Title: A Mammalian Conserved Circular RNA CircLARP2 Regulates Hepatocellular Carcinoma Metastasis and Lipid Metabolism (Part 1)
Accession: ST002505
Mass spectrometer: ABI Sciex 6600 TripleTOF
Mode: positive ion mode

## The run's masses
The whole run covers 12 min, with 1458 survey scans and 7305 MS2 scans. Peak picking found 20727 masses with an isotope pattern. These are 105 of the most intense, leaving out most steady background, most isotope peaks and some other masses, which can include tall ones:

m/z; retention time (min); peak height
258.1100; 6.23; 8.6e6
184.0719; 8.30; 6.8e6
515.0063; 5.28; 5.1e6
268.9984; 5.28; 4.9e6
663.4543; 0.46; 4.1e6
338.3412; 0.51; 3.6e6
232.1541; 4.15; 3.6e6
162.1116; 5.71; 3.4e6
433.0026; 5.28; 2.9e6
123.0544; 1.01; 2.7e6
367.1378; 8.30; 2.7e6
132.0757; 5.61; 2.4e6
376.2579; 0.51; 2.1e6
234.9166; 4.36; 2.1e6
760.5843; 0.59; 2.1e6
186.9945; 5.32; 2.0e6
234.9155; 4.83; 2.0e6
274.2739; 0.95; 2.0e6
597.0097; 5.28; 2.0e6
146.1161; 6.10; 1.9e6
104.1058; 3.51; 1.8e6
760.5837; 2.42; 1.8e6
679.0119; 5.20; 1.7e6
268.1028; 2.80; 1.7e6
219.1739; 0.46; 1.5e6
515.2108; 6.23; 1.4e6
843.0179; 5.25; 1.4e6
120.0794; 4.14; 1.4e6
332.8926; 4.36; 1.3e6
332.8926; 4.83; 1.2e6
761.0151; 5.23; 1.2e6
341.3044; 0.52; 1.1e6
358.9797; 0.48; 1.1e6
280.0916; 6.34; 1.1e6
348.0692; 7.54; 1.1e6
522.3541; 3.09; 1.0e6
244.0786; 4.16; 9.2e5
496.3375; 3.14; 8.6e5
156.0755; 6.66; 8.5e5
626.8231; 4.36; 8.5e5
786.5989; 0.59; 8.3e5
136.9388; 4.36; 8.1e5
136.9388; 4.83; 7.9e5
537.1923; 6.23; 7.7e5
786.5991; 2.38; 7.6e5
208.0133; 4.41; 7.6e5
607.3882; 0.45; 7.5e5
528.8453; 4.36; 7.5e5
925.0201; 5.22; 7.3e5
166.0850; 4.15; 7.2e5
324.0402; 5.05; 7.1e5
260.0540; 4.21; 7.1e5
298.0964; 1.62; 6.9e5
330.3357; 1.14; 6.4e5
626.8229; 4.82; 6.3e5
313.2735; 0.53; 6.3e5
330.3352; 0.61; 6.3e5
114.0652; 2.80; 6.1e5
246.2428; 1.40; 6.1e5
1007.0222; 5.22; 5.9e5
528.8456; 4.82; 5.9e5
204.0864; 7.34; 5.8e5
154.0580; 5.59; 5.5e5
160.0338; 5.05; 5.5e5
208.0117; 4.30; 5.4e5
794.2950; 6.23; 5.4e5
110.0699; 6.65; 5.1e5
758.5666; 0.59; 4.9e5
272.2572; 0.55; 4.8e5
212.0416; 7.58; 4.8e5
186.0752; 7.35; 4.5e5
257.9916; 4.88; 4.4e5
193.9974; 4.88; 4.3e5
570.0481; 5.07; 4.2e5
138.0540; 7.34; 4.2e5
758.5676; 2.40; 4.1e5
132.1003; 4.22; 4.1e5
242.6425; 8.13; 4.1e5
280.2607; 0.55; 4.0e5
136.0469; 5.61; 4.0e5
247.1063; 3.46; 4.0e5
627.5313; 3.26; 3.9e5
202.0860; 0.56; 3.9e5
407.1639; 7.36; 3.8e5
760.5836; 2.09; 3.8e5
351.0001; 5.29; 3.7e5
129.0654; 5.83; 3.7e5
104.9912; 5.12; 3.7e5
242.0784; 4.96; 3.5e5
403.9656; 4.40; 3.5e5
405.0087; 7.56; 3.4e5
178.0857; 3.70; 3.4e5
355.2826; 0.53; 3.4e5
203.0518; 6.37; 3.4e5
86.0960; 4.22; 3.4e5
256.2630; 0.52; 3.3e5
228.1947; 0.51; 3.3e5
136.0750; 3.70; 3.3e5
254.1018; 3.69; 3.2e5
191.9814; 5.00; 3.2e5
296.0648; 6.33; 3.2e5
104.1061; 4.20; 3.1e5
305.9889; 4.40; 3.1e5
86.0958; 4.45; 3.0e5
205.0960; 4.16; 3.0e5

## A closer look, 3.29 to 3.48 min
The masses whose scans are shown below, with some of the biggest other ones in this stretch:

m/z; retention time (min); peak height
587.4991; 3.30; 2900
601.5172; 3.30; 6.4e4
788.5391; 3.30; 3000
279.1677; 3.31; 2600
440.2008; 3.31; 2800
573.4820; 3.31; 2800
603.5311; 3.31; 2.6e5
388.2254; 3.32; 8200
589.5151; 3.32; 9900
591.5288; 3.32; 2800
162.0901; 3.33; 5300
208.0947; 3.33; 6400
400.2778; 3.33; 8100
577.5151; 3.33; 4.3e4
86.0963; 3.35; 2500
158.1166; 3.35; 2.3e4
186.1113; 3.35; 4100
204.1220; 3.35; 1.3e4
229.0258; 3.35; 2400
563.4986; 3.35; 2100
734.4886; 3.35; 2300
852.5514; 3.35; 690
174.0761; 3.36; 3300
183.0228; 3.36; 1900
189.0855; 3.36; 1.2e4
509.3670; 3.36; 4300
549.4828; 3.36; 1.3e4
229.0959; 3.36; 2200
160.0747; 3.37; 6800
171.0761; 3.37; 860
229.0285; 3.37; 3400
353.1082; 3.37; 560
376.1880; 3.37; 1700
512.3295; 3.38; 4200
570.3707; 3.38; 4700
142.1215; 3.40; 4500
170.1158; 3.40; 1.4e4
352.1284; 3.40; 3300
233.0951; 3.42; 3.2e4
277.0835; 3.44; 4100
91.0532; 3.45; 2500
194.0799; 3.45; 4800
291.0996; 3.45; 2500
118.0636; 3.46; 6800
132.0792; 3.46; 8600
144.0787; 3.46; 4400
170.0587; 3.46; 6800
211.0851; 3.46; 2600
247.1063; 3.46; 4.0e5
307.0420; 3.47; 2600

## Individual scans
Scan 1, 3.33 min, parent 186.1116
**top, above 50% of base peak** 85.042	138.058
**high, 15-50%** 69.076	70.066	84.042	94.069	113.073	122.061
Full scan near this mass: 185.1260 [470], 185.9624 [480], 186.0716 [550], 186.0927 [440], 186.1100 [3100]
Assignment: Best ion formula, uncertain: C9H16NO3+. A better scan would help confirm this. Much of the strong signal is not assigned to this ion.

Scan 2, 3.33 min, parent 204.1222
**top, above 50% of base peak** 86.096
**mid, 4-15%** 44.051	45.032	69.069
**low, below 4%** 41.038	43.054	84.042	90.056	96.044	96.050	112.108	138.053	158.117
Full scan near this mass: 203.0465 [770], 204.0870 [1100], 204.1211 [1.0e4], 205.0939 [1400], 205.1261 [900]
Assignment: The ion is C9H18NO4+. Likely class: Carboxylic acids and derivatives.
Peaks:
86.096 C5H12N+ (C4H6O4 lost)
69.069 C5H9+ (C4H9NO4 lost)
45.032 C2H5O+ (C7H13NO3 lost)
44.051 C2H6N+ (C7H12O4 lost)

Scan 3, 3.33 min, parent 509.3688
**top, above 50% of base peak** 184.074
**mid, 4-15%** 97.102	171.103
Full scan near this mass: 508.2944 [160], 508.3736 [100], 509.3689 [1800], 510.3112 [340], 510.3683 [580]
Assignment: A weak lead: SM 20:0;O2, C25H53N2O6P, [M+H]+.
Peaks:
97.102 C7H13+

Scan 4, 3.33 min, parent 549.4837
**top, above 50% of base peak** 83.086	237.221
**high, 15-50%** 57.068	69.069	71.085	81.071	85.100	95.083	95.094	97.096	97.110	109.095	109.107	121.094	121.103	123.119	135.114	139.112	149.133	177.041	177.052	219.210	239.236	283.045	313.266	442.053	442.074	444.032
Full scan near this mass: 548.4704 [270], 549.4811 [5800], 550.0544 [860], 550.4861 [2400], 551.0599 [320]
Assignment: C35H65O4+; most likely C35H66O5 as [M+H-H2O]+. No structure assigned.

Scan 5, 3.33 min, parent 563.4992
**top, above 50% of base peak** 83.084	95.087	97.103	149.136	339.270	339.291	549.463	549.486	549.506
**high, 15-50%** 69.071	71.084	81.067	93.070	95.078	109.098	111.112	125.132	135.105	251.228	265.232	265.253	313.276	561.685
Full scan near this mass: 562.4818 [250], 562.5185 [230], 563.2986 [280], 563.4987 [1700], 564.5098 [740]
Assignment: Best ion formula, uncertain: C36H67O4+.

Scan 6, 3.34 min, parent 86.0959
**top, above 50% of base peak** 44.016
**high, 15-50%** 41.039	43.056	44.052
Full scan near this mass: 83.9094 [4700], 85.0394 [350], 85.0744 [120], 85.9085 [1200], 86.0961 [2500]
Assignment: Comes out with scan 2, which has this ion among its fragments, so it may be a piece formed before the scan. Without that clue: The ion is C5H12N+. A better scan would help confirm this. Much of the strong signal is not assigned to this ion.

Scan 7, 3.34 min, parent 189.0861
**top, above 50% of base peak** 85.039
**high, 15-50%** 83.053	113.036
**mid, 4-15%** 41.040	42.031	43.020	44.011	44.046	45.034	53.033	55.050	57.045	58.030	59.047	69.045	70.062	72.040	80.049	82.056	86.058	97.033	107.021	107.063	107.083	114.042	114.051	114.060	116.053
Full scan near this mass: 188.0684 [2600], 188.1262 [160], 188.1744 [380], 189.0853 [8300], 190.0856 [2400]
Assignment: Best ion formula, uncertain: C7H13N2O4+.
Peaks:
113.036 C4H5N2O2+ (C3H8O2 lost)
86.058 C4H8NO+ (C3H5NO3 lost)
85.039 C3H5N2O+ (C4H8O3 lost)
80.049 C5H6N+ (C2H7NO4 lost)
69.045 C3H5N2+ (C4H8O4 lost)
57.045 C2H5N2+ (C5H8O4 lost)
45.034 C2H5O+ (C5H8N2O3 lost)

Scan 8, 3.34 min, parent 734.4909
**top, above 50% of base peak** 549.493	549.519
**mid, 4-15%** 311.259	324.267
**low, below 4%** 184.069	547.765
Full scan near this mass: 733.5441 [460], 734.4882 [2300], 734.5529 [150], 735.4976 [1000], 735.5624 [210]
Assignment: phosphatidylserine; PS 32:1; C38H72NO10P; [M+H]+.
Peaks:
311.259 C19H35O3+

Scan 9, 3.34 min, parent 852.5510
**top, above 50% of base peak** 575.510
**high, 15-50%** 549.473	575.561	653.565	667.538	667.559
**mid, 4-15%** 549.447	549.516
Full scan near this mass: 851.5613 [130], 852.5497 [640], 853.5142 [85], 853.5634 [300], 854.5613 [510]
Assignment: Best ion formula, uncertain: C43H83NO13P+. A better scan would help confirm this.
Peaks:
667.559 C37H80O7P+ (C6H3NO6 lost)
549.473 C31H65O7+

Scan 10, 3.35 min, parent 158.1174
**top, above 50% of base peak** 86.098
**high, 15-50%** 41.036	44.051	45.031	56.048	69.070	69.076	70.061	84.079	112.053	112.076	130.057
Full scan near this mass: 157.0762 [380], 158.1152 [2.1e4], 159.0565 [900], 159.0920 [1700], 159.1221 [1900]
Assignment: Best ion formula, uncertain: C8H16NO2+. A better scan would help confirm this.
Peaks:
112.076 C6H10NO+ (C2H6O lost)
86.098 C5H12N+ (C3H4O2 lost)
84.079 C5H10N+ (C3H6O2 lost)
69.070 C5H9+ (C3H7NO2 lost)
44.051 C2H6N+ (C6H10O2 lost)

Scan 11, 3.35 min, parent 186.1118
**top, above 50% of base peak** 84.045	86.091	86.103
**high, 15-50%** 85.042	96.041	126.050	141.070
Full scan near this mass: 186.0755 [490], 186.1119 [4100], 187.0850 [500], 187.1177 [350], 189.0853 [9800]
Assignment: Best ion formula, uncertain: C9H16NO3+. Much of the strong signal is not assigned to this ion.

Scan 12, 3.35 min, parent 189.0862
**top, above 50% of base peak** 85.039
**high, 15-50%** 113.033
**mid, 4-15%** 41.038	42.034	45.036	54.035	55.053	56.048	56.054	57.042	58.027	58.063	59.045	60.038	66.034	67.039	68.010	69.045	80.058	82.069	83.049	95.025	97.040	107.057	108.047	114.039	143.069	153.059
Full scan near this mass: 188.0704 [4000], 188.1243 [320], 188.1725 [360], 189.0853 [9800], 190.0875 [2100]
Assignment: Best ion formula, uncertain: C7H13N2O4+.
Peaks:
97.040 C4H5N2O+ (C3H8O3 lost)
95.025 C4H3N2O+
85.039 C3H5N2O+ (C4H8O3 lost)
83.049 C5H7O+ (C2H6N2O3 lost)
69.045 C3H5N2+ (C4H8O4 lost)
66.034 C4H4N+ (C3H9NO4 lost)
55.053 C4H7+ (C3H6N2O4 lost)
54.035 C3H4N+ (C4H9NO4 lost)
42.034 C2H4N+ (C5H9NO4 lost)
41.038 C3H5+ (C4H8N2O4 lost)

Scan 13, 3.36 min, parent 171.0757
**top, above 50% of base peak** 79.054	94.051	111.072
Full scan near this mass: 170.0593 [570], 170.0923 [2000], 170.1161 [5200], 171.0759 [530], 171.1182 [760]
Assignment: Best ion formula, uncertain: C7H11N2O3+. The spectrum may be mixed.
Peaks:
94.051 C2H8NO3+ (C5H3N lost)
79.054 C6H7+ (CH4N2O3 lost)

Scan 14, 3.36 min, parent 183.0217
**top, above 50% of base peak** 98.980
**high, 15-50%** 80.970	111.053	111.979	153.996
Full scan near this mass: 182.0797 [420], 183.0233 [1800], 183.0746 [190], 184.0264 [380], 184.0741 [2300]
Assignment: Reads as inorganic or metal-containing ion.

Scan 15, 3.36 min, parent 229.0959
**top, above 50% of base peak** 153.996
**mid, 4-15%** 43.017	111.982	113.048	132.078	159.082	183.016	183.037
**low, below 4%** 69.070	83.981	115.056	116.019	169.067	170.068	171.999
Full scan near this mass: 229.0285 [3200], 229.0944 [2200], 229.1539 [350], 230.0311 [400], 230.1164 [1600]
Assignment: The ion is C13H13N2O2+. A better scan would help confirm this. Much of the strong signal is not assigned to this ion. The spectrum may be mixed.

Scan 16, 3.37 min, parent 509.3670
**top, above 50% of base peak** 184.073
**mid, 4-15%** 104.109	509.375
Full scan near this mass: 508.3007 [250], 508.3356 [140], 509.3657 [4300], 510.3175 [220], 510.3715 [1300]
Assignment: The ion is C25H54N2O6P+.
Peaks:
509.375 precursor
184.073 C5H15NO4P+

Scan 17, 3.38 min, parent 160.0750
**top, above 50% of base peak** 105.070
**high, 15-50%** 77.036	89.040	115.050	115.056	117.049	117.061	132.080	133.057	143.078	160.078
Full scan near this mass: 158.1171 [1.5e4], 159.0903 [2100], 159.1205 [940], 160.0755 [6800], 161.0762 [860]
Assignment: Neutral losses: CO to 132.080. Fragments with one fitting formula: 105.070 C8H9+.

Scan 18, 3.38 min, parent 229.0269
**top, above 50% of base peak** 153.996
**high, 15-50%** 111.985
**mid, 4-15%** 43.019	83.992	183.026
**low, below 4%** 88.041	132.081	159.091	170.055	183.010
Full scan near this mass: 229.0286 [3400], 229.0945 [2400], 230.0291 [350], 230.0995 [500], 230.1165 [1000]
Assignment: C8H9N2O4S+; most likely C8H8N2O4S as [M+H]+. No structure assigned. Likely class: Carboxylic acids and derivatives.
Peaks:
153.996 C6H4NO2S+ (C2H5NO2 lost)
111.985 C4H2NOS+ (C4H7NO3 lost)
43.019 C2H3O+ (C6H6N2O3S lost)

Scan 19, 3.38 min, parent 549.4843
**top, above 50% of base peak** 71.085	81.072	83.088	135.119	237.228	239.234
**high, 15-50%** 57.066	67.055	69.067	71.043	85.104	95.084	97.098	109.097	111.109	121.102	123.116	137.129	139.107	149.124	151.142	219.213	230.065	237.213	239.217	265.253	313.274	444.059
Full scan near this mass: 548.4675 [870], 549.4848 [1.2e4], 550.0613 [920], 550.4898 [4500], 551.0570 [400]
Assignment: Fragments with one fitting formula: 121.102 C9H13+, 71.085 C5H11+, 67.055 C5H7+.

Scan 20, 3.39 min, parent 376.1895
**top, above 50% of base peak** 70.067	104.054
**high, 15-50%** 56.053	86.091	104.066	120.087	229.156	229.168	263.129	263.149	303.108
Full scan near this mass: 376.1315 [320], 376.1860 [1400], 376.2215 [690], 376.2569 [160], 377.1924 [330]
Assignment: Best ion formula, uncertain: C16H30N3O5S+. The call may need more than this one scan. Much of the strong signal is not assigned to this ion.

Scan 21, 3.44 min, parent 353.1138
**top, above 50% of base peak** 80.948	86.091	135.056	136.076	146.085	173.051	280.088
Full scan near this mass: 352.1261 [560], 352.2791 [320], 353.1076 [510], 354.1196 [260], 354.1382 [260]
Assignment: Best ion formula, uncertain: C16H21N2O5S+. This ion alone may not settle the call.
Peaks:
136.076 C8H10NO+
135.056 C7H7N2O+

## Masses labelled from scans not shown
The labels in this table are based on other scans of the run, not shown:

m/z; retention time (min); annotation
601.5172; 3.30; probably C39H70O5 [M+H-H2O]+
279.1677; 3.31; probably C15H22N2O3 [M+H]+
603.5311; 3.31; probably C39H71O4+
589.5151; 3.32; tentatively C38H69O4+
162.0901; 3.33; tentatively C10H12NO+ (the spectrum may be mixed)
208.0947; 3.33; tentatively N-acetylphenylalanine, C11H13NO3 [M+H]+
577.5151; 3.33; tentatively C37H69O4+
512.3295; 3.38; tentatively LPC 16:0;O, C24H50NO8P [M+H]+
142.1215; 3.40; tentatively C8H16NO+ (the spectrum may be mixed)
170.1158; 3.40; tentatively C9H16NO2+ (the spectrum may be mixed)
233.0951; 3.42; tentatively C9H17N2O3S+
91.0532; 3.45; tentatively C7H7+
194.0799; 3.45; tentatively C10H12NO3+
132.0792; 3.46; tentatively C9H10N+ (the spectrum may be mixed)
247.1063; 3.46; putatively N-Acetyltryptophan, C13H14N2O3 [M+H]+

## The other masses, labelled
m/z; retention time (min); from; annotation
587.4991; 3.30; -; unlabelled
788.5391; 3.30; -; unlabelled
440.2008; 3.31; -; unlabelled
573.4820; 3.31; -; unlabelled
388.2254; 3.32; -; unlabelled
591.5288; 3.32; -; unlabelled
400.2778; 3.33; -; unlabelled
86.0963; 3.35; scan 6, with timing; C5H12N+, probably an in-source fragment of the molecule that gives 158.1166 (tentatively C8H16NO2+)
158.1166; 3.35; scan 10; tentatively C8H16NO2+
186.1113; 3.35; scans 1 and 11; tentatively C9H16NO3+ (the spectrum may be mixed)
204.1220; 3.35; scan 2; C9H18NO4+
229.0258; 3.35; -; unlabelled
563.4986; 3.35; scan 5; tentatively C36H67O4+
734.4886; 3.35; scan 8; PS 32:1, C38H72NO10P [M+H]+
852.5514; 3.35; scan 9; tentatively C43H83NO13P+
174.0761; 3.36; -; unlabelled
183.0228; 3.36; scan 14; probably an inorganic or metal-containing ion
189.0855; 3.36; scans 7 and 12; tentatively C7H13N2O4+
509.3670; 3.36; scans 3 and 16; tentatively SM 20:0;O2, C25H53N2O6P [M+H]+
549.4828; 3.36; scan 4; probably C35H66O5 [M+H-H2O]+
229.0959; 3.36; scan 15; probably C13H13N2O2+ (the spectrum may be mixed)
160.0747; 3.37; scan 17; unlabelled
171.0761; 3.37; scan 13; tentatively C7H11N2O3+ (the spectrum may be mixed)
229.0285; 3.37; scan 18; probably C8H8N2O4S [M+H]+
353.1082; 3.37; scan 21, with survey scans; probably an isotope peak of 351.1098, and not the ion that its scan alone suggests
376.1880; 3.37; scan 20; tentatively C16H30N3O5S+ (the spectrum may be mixed)
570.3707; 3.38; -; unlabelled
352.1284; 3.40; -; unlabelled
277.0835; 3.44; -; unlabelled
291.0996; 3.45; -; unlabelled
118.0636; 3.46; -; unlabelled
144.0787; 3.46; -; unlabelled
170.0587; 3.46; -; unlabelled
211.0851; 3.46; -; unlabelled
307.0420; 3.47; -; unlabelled